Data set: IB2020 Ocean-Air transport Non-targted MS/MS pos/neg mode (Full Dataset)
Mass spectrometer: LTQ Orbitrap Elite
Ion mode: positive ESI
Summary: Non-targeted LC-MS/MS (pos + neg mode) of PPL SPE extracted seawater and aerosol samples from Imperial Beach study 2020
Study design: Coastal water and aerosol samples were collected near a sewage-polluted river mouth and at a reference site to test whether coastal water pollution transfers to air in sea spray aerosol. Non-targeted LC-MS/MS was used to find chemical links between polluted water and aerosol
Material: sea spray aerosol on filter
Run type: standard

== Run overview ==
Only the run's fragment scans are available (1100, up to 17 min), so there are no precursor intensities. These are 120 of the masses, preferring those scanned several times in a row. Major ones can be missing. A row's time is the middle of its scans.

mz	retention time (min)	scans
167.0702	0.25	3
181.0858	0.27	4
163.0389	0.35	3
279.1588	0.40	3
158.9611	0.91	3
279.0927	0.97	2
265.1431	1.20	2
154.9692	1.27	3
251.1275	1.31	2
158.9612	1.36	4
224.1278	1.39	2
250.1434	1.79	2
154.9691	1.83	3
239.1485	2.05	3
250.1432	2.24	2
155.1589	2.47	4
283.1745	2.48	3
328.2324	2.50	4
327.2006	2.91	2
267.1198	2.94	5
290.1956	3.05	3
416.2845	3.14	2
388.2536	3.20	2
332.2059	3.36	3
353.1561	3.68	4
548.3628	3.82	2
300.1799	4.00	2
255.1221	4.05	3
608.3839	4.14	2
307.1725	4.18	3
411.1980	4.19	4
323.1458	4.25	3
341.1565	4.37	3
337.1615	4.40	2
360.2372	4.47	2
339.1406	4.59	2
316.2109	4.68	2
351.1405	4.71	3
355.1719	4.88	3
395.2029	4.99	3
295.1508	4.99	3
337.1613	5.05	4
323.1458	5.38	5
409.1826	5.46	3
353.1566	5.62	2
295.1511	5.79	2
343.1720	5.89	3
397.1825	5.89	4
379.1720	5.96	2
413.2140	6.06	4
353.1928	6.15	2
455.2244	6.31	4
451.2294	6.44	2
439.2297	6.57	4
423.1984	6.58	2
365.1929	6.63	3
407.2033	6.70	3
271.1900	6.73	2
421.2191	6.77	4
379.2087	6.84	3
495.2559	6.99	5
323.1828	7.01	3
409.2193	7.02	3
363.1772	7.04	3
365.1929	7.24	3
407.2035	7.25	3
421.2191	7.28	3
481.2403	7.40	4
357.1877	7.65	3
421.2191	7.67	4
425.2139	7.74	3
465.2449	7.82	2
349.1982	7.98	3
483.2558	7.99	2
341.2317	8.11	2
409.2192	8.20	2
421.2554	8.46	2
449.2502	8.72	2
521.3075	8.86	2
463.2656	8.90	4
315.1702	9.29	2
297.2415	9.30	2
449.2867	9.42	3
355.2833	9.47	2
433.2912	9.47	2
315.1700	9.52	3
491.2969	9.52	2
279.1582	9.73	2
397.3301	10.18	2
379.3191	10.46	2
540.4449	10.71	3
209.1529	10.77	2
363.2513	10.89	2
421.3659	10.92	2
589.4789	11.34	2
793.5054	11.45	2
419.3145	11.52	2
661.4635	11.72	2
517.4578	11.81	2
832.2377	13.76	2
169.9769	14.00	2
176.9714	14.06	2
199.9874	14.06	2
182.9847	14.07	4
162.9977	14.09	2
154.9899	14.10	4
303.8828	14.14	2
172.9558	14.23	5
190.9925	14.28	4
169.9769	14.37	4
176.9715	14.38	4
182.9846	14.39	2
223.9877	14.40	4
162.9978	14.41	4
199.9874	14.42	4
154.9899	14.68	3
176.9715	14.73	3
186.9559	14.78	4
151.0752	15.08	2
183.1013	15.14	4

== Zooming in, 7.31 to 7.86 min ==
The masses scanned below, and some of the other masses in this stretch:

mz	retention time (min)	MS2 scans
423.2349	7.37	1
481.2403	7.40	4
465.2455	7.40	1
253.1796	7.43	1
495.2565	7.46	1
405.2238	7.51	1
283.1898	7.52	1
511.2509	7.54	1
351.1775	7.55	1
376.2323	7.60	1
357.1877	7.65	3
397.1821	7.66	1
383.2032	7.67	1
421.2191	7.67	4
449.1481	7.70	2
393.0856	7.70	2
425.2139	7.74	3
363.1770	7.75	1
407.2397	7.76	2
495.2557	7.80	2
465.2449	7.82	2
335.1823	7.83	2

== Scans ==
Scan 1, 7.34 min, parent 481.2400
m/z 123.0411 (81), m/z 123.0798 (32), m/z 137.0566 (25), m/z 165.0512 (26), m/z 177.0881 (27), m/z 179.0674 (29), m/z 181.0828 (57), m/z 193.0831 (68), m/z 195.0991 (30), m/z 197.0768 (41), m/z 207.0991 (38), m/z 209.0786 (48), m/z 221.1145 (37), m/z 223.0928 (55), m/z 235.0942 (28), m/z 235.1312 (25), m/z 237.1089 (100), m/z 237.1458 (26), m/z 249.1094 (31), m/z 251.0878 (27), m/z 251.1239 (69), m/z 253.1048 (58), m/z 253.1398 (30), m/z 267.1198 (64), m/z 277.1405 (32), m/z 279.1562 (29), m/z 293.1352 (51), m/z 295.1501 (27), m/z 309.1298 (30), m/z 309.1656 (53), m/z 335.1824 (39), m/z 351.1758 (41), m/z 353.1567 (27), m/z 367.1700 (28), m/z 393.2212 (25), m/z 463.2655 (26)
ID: C23H38NaO9+; most likely C23H38O9 as [M+Na]+. No structure assigned. This scan alone may not settle the call.
Peak assignments:
  123.0411 = C5H8NaO2+
  137.0566 = C6H10NaO2+
  165.0512 = C7H10NaO3+
  177.0881 = C9H14NaO2+
  179.0674 = C8H12NaO3+
  181.0828 = C8H14NaO3+
  193.0831 = C9H14NaO3+
  195.0991 = C9H16NaO3+
  197.0768 = C8H14NaO4+
  207.0991 = C10H16NaO3+
  221.1145 = C11H18NaO3+
  223.0928 = C10H16NaO4+
  237.1089 = C11H18NaO4+
  251.0878 = C11H16NaO5+
  251.1239 = C12H20NaO4+
  253.1398 = C12H22NaO4+
  295.1501 = C14H24NaO5+ loss of C9H14O4
  309.1656 = C15H26NaO5+ loss of C8H12O4
  335.1824 = C17H28NaO5+ loss of C6H10O4
  351.1758 = C17H28NaO6+ loss of C6H10O3
  367.1700 = C17H28NaO7+ loss of C6H10O2
  393.2212 = C20H34NaO6+ loss of C3H4O3

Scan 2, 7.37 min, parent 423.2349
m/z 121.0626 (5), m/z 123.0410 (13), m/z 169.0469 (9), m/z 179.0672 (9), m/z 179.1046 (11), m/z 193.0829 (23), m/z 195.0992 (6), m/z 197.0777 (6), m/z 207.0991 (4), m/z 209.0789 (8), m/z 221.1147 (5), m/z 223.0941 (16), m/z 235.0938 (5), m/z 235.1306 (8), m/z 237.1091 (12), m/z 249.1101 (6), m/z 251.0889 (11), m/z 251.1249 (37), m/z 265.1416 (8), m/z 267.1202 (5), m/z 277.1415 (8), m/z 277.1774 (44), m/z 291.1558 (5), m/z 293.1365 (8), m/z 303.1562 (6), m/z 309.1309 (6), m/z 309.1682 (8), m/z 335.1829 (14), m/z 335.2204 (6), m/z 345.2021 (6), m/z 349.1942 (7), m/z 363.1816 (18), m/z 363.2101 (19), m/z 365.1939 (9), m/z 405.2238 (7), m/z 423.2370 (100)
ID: Best ion formula, uncertain: C21H36NaO7+. This scan alone may not settle the call.
Ranked candidates for C21H36O7 [M+Na]+:
  COC(=O)CCCCCCC1C(OC(C)=O)CC(OC2CCCCO2)C1CO, p=11%
  none of these, p=89%
Peak assignments:
  121.0626 = C6H10NaO+
  123.0410 = C5H8NaO2+
  169.0469 = C6H10NaO4+
  179.0672 = C8H12NaO3+
  193.0829 = C9H14NaO3+
  195.0992 = C9H16NaO3+
  197.0777 = C8H14NaO4+
  235.0938 = C11H16NaO4+ loss of C10H20O3
  237.1091 = C11H18NaO4+ loss of C10H18O3
  249.1101 = C12H18NaO4+ loss of C9H18O3
  251.0889 = C11H16NaO5+ loss of C10H20O2
  277.1415 = C14H22NaO4+ loss of C7H14O3
  277.1774 = C15H26NaO3+ loss of C6H10O4
  291.1558 = C15H24NaO4+ loss of C6H12O3
  293.1365 = C14H22NaO5+ loss of C7H14O2
  309.1309 = C14H22NaO6+ loss of C7H14O
  363.2101 = C19H32NaO5+ loss of C2H4O2
  405.2238 = C21H34NaO6+ loss of H2O
  423.2370 = C21H36NaO7+ precursor

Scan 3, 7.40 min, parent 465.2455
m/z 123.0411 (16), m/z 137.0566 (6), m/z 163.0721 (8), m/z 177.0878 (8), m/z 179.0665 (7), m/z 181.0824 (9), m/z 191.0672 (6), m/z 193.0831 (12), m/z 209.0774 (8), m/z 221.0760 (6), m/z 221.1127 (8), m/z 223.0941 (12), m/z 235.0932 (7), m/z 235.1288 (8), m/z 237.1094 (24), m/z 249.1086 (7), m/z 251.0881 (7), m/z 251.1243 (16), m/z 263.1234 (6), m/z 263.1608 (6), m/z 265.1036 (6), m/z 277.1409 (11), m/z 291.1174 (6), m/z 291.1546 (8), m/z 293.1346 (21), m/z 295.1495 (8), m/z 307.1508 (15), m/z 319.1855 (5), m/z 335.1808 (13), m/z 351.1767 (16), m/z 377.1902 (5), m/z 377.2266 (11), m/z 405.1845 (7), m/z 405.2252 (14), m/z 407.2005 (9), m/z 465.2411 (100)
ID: Precursor loses C2H4O2 to 405.2252, C6H10O4 to 319.1855. No formula scored well. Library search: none.

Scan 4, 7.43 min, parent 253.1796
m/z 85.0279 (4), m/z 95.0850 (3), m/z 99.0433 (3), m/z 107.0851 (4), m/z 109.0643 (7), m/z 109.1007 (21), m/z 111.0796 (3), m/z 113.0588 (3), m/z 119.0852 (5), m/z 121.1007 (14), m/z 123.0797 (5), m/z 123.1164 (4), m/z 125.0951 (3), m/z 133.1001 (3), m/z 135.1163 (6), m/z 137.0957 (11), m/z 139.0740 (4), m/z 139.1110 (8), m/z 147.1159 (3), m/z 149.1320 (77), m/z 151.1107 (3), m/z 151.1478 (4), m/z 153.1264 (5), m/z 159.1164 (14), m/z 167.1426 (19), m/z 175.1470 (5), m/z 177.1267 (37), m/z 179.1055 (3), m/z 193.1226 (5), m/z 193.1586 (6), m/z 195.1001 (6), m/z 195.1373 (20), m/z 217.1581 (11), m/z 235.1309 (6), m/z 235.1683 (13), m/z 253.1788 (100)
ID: C15H25O3+; most likely C15H24O3 as [M+H]+. No structure assigned.
Peak assignments:
  85.0279 = C4H5O2+ loss of C11H20O
  107.0851 = C8H11+ loss of C7H14O3
  109.0643 = C7H9O+ loss of C8H16O2
  109.1007 = C8H13+ loss of C7H12O3
  111.0796 = C7H11O+ loss of C8H14O2
  119.0852 = C9H11+ loss of C6H14O3
  121.1007 = C9H13+ loss of C6H12O3
  123.1164 = C9H15+ loss of C6H10O3
  125.0951 = C8H13O+ loss of C7H12O2
  135.1163 = C10H15+ loss of C5H10O3
  137.0957 = C9H13O+ loss of C6H12O2
  139.0740 = C8H11O2+ loss of C7H14O
  139.1110 = C9H15O+ loss of C6H10O2
  149.1320 = C11H17+ loss of C4H8O3
  151.1478 = C11H19+ loss of C4H6O3
  153.1264 = C10H17O+ loss of C5H8O2
  159.1164 = C12H15+
  167.1426 = C11H19O+ loss of C4H6O2
  175.1470 = C13H19+ loss of C2H6O3
  177.1267 = C12H17O+ loss of C3H8O2
  193.1226 = C12H17O2+ loss of C3H8O
  193.1586 = C13H21O+ loss of C2H4O2
  195.1001 = C11H15O3+ loss of C4H10
  195.1373 = C12H19O2+ loss of C3H6O
  217.1581 = C15H21O+ loss of 2 H2O
  235.1683 = C15H23O2+ loss of H2O
  253.1788 = C15H25O3+ precursor

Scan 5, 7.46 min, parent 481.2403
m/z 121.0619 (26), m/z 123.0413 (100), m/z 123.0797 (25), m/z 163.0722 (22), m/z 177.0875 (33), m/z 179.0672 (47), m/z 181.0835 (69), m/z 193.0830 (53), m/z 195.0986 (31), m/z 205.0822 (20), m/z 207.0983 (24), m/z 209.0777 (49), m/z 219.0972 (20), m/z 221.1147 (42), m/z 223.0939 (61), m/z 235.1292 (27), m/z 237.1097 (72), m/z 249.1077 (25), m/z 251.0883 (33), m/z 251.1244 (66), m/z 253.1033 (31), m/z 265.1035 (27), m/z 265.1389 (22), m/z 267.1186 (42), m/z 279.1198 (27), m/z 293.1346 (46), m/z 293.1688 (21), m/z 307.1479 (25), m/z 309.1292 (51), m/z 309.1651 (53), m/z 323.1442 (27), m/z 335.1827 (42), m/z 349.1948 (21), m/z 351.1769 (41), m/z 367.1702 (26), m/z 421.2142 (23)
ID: C23H38NaO9+; most likely C23H38O9 as [M+Na]+. No structure assigned. This scan alone may not settle the call.
Peak assignments:
  121.0619 = C6H10NaO+
  123.0413 = C5H8NaO2+
  163.0722 = C8H12NaO2+
  177.0875 = C9H14NaO2+
  179.0672 = C8H12NaO3+
  181.0835 = C8H14NaO3+
  193.0830 = C9H14NaO3+
  195.0986 = C9H16NaO3+
  205.0822 = C10H14NaO3+
  207.0983 = C10H16NaO3+
  209.0777 = C9H14NaO4+
  219.0972 = C11H16NaO3+
  235.1292 = C12H20NaO3+
  249.1077 = C12H18NaO4+
  251.0883 = C11H16NaO5+
  251.1244 = C12H20NaO4+
  253.1033 = C11H18NaO5+
  265.1035 = C12H18NaO5+
  265.1389 = C13H22NaO4+
  267.1186 = C12H20NaO5+
  293.1346 = C14H22NaO5+ loss of C9H16O4
  309.1292 = C14H22NaO6+ loss of C9H16O3
  309.1651 = C15H26NaO5+ loss of C8H12O4
  323.1442 = C15H24NaO6+ loss of C8H14O3
  335.1827 = C17H28NaO5+ loss of C6H10O4
  349.1948 = C18H30NaO5+ loss of C5H8O4
  367.1702 = C17H28NaO7+ loss of C6H10O2

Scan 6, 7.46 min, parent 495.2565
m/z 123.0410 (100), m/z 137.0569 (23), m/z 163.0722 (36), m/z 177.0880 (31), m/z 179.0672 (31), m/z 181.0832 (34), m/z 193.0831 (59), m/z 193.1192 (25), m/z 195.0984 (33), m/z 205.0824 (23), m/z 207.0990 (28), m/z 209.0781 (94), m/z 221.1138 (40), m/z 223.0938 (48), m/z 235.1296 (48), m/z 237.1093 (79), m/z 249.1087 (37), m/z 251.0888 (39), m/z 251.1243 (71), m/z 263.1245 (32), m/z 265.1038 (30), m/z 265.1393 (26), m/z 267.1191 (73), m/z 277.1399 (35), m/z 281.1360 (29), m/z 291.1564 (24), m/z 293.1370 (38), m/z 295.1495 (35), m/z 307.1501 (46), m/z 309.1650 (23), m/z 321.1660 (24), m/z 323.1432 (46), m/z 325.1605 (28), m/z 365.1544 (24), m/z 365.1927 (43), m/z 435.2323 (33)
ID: Precursor loses C2H4O2 to 435.2323. Tentative formulas, best first: C24H40NaO9+, score 0.13. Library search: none.

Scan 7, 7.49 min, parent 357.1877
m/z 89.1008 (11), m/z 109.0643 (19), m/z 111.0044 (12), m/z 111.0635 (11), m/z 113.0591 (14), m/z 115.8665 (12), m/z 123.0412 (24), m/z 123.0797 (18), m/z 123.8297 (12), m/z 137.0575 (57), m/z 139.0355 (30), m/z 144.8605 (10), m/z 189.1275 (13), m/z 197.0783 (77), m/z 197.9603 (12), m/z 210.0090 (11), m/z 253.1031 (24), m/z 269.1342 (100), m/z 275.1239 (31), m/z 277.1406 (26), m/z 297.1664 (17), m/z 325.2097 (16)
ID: Precursor loses C2H4O2 to 297.1664. Tentative formulas, best first: C16H30NaO7+, score 0.12. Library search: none.

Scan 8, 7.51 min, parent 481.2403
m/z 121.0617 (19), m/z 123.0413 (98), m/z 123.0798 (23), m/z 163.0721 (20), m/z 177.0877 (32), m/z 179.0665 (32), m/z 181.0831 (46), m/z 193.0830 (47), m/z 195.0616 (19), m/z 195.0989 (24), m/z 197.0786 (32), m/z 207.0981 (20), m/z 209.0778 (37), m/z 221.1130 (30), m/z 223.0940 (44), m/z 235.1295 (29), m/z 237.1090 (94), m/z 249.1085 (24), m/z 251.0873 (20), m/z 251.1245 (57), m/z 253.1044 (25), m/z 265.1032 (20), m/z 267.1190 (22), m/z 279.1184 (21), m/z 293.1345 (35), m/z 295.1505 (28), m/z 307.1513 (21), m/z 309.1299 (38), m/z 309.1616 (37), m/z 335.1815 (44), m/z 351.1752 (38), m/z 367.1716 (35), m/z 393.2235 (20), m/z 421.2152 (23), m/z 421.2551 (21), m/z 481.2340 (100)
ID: Precursor loses C6H10O4 to 335.1815. No formula scored well. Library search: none.

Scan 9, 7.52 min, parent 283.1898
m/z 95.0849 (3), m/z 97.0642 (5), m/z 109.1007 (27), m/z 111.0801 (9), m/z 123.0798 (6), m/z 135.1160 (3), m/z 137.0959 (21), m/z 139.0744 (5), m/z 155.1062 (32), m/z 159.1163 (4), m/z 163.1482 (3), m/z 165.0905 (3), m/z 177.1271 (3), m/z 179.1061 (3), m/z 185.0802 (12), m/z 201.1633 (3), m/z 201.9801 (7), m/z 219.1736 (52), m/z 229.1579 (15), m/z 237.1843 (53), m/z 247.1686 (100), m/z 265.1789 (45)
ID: The ion is C16H27O4+.
Peak assignments:
  97.0642 = C6H9O+ loss of C10H18O3
  109.1007 = C8H13+ loss of C8H14O4
  111.0801 = C7H11O+ loss of C9H16O3
  137.0959 = C9H13O+ loss of C7H14O3
  139.0744 = C8H11O2+ loss of C8H16O2
  155.1062 = C9H15O2+ loss of C7H12O2
  185.0802 = C9H13O4+ loss of C7H14
  219.1736 = C15H23O+ loss of CH2O2 + H2O
  229.1579 = C16H21O+ loss of 3 H2O
  237.1843 = C15H25O2+ loss of CH2O2
  247.1686 = C16H23O2+ loss of 2 H2O
  265.1789 = C16H25O3+ loss of H2O

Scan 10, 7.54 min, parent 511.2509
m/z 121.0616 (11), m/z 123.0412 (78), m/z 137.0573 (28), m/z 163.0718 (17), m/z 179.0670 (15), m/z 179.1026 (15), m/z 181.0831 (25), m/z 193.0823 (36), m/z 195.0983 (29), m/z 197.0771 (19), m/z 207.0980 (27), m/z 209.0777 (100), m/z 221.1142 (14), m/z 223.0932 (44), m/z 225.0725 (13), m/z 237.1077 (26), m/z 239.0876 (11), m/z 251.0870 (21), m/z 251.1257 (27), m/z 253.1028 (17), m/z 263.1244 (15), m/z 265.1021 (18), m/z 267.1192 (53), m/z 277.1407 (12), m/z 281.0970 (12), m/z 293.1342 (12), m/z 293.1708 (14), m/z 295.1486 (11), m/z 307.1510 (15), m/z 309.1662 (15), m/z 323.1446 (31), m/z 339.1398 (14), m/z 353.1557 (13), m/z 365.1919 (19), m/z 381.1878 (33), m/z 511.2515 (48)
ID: Best ion formula, uncertain: C22H35N6O8+. This spectrum alone may not be enough to confirm it.
Peak assignments:
  179.0670 = C6H7N6O+
  181.0831 = C6H9N6O+
  195.0983 = C7H11N6O+
  209.0777 = C7H9N6O2+
  221.1142 = C9H13N6O+
  365.1919 = C16H25N6O4+ loss of C6H10O4
  511.2515 = C22H35N6O8+ precursor

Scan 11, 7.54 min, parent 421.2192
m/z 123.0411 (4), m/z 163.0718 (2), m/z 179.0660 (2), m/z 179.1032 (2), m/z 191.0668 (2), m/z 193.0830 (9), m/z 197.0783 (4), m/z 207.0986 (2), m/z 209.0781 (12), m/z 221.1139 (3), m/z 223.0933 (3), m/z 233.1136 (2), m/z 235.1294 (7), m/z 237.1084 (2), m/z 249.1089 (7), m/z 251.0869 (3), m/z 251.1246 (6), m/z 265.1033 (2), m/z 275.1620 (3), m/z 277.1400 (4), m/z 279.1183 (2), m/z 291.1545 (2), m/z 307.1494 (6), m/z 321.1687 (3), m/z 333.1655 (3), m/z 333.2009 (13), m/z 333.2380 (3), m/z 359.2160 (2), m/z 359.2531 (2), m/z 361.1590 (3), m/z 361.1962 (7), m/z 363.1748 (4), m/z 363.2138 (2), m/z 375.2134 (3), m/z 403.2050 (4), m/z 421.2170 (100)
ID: C21H34NaO7+; most likely C21H34O7 as [M+Na]+. No structure assigned.
Peak assignments:
  123.0411 = C5H8NaO2+
  163.0718 = C8H12NaO2+
  179.0660 = C8H12NaO3+
  179.1032 = C9H16NaO2+
  191.0668 = C9H12NaO3+
  193.0830 = C9H14NaO3+
  197.0783 = C8H14NaO4+
  207.0986 = C10H16NaO3+
  209.0781 = C9H14NaO4+
  221.1139 = C11H18NaO3+
  223.0933 = C10H16NaO4+ loss of C11H18O3
  233.1136 = C12H18NaO3+ loss of C9H16O4
  235.1294 = C12H20NaO3+ loss of C9H14O4
  237.1084 = C11H18NaO4+ loss of C10H16O3
  249.1089 = C12H18NaO4+ loss of C9H16O3
  251.0869 = C11H16NaO5+ loss of C10H18O2
  251.1246 = C12H20NaO4+ loss of C9H14O3
  265.1033 = C12H18NaO5+ loss of C9H16O2
  277.1400 = C14H22NaO4+ loss of C7H12O3
  279.1183 = C13H20NaO5+ loss of C8H14O2
  291.1545 = C15H24NaO4+ loss of C6H10O3
  307.1494 = C15H24NaO5+ loss of C6H10O2
  321.1687 = C18H25O5+
  333.1655 = C17H26NaO5+ loss of C4H8O2
  333.2009 = C18H30NaO4+ loss of C3H4O3
  333.2380 = C19H34NaO3+ loss of C2O4
  359.2160 = C20H32NaO4+ loss of CH2O3
  361.1590 = C18H26NaO6+ loss of C3H8O
  361.1962 = C19H30NaO5+ loss of C2H4O2
  363.1748 = C18H28NaO6+ loss of C3H6O
  375.2134 = C20H32NaO5+ loss of CH2O2
  403.2050 = C21H32NaO6+ loss of H2O
  421.2170 = C21H34NaO7+ precursor

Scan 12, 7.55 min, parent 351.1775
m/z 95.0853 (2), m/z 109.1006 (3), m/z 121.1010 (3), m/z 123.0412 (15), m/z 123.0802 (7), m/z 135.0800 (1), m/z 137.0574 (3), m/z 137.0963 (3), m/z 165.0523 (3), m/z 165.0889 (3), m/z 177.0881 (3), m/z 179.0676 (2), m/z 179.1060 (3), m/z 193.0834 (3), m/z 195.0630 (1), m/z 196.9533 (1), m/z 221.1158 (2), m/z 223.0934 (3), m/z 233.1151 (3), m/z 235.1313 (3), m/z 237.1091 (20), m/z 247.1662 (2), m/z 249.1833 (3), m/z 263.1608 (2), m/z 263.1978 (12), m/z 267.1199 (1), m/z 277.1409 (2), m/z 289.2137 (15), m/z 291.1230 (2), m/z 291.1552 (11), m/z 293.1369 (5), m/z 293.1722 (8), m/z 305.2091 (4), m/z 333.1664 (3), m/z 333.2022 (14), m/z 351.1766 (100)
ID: Best ion formula, uncertain: C17H28NaO6+. This scan alone may not settle the call.
Peak assignments:
  95.0853 = C7H11+
  109.1006 = C8H13+
  121.1010 = C9H13+
  123.0412 = C5H8NaO2+
  135.0800 = C9H11O+
  137.0574 = C6H10NaO2+
  137.0963 = C9H13O+
  165.0523 = C7H10NaO3+ loss of C10H18O3
  165.0889 = C8H14NaO2+ loss of C9H14O4
  177.0881 = C9H14NaO2+ loss of C8H14O4
  179.0676 = C8H12NaO3+ loss of C9H16O3
  179.1060 = C11H15O2+ loss of C6H13NaO4
  193.0834 = C9H14NaO3+ loss of C8H14O3
  221.1158 = C13H17O3+
  223.0934 = C10H16NaO4+ loss of C7H12O2
  237.1091 = C11H18NaO4+ loss of C6H10O2
  247.1662 = C14H24NaO2+ loss of C3H4O4
  263.1608 = C14H24NaO3+ loss of C3H4O3
  291.1552 = C15H24NaO4+ loss of C2H4O2
  333.1664 = C17H26NaO5+ loss of H2O
  351.1766 = C17H28NaO6+ precursor

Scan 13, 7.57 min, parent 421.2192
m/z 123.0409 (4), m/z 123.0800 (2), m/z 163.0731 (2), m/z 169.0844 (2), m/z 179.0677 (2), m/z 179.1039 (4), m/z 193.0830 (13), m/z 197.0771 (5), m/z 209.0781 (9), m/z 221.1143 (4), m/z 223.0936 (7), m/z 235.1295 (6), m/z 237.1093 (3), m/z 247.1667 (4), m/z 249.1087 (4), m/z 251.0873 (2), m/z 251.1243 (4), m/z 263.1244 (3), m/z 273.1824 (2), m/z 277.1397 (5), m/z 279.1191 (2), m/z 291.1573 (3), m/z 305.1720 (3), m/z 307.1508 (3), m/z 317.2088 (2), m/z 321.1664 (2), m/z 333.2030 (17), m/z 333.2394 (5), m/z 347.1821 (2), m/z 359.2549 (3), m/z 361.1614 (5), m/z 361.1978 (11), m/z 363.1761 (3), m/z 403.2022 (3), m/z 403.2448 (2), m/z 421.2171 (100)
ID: C21H34NaO7+; most likely C21H34O7 as [M+Na]+. No structure assigned. This scan alone may not settle the call.
Peak assignments:
  123.0409 = C5H8NaO2+
  163.0731 = C8H12NaO2+
  169.0844 = C9H13O3+
  179.0677 = C8H12NaO3+
  179.1039 = C9H16NaO2+
  193.0830 = C9H14NaO3+
  197.0771 = C8H14NaO4+
  209.0781 = C9H14NaO4+
  221.1143 = C11H18NaO3+
  223.0936 = C10H16NaO4+ loss of C11H18O3
  235.1295 = C12H20NaO3+ loss of C9H14O4
  237.1093 = C11H18NaO4+ loss of C10H16O3
  249.1087 = C12H18NaO4+ loss of C9H16O3
  251.0873 = C11H16NaO5+ loss of C10H18O2
  251.1243 = C12H20NaO4+ loss of C9H14O3
  263.1244 = C13H20NaO4+ loss of C8H14O3
  277.1397 = C14H22NaO4+ loss of C7H12O3
  279.1191 = C13H20NaO5+ loss of C8H14O2
  361.1614 = C18H26NaO6+ loss of C3H8O
  361.1978 = C19H30NaO5+ loss of C2H4O2
  421.2171 = C21H34NaO7+ precursor

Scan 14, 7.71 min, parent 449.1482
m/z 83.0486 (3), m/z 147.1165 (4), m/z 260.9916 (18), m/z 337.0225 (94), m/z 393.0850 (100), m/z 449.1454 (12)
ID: [M+H]+ of C19H30O8P2; best candidate, uncertain: CC(C)(C)c1ccc(OP2(=O)OCC3(COP(=O)(O)OC3)CO2)c(C(C)(C)C)c1.
Ranked candidates for C19H30O8P2 [M+H]+:
  CC(C)(C)c1ccc(OP2(=O)OCC3(COP(=O)(O)OC3)CO2)c(C(C)(C)C)c1, p=51%
  none of these, p=49%
Peak assignments:
  260.9916 = C5H11O8P2+ loss of C14H20
  337.0225 = C11H15O8P2+ loss of C8H16
  393.0850 = C15H23O8P2+ loss of C4H8
  449.1454 = C19H31O8P2+ precursor

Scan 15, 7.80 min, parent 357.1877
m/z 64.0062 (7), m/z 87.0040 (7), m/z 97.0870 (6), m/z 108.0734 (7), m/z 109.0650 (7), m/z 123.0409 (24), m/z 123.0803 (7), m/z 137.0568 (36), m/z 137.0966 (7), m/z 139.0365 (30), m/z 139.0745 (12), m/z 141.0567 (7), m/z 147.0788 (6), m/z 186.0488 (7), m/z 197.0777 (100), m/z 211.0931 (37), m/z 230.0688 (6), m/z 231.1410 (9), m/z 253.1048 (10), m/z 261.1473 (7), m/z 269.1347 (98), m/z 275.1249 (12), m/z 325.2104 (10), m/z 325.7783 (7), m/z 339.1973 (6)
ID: Small ions: 137.0966 C9H13O+, 109.0650 C7H9O+. Tentative formulas, best first: C16H30NaO7+, score 0.13. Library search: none.

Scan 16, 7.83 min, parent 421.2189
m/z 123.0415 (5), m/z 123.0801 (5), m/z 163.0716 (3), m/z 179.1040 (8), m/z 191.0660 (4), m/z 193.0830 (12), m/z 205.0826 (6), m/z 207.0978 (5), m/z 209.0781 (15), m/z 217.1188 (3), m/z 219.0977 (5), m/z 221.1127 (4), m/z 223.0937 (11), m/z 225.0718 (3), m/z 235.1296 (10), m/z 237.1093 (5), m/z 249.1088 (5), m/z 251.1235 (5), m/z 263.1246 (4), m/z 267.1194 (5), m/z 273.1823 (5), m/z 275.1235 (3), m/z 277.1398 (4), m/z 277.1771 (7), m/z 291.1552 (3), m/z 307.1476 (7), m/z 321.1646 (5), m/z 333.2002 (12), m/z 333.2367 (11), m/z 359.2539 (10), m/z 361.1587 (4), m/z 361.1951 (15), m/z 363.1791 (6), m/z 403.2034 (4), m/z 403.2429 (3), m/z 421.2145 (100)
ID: Best ion formula, uncertain: C21H34NaO7+. This scan alone may not settle the call.
Peak assignments:
  123.0415 = C5H8NaO2+
  163.0716 = C8H12NaO2+
  179.1040 = C9H16NaO2+
  191.0660 = C9H12NaO3+
  193.0830 = C9H14NaO3+
  205.0826 = C10H14NaO3+
  207.0978 = C10H16NaO3+
  209.0781 = C9H14NaO4+
  217.1188 = C12H18NaO2+
  219.0977 = C11H16NaO3+
  221.1127 = C11H18NaO3+
  223.0937 = C10H16NaO4+ loss of C11H18O3
  225.0718 = C9H14NaO5+ loss of C12H20O2
  235.1296 = C12H20NaO3+ loss of C9H14O4
  237.1093 = C11H18NaO4+ loss of C10H16O3
  249.1088 = C12H18NaO4+ loss of C9H16O3
  251.1235 = C12H20NaO4+ loss of C9H14O3
  263.1246 = C13H20NaO4+ loss of C8H14O3
  267.1194 = C12H20NaO5+ loss of C9H14O2
  275.1235 = C14H20NaO4+ loss of C7H14O3
  277.1398 = C14H22NaO4+ loss of C7H12O3
  291.1552 = C15H24NaO4+ loss of C6H10O3
  321.1646 = C16H26NaO5+ loss of C5H8O2
  333.2002 = C18H30NaO4+ loss of C3H4O3
  333.2367 = C19H34NaO3+ loss of C2O4
  361.1587 = C18H26NaO6+ loss of C3H8O
  361.1951 = C19H30NaO5+ loss of C2H4O2
  421.2145 = C21H34NaO7+ precursor

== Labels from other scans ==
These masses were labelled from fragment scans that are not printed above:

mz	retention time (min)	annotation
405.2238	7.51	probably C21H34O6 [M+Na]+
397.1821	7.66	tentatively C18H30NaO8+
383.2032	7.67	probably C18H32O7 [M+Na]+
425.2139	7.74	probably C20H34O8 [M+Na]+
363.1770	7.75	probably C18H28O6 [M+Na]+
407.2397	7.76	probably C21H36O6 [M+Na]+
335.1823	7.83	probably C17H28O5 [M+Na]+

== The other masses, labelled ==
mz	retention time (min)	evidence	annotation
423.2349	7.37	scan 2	tentatively C21H36NaO7+
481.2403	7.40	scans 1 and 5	probably C23H38O9 [M+Na]+
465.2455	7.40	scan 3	no label
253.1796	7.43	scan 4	probably C15H24O3 [M+H]+
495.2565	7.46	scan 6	no label
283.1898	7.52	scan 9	C16H27O4+
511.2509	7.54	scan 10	tentatively C22H35N6O8+
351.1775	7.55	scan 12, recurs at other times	tentatively C17H28NaO6+ (perhaps background, or a peak's tail)
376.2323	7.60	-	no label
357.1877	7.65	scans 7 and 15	no label
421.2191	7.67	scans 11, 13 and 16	probably C21H34O7 [M+Na]+
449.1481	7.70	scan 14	tentatively CC(C)(C)c1ccc(OP2(=O)OCC3(COP(=O)(O)OC3)CO2)c(C(C)(C)C)c1, C19H30O8P2 [M+H]+, usually a lab contaminant
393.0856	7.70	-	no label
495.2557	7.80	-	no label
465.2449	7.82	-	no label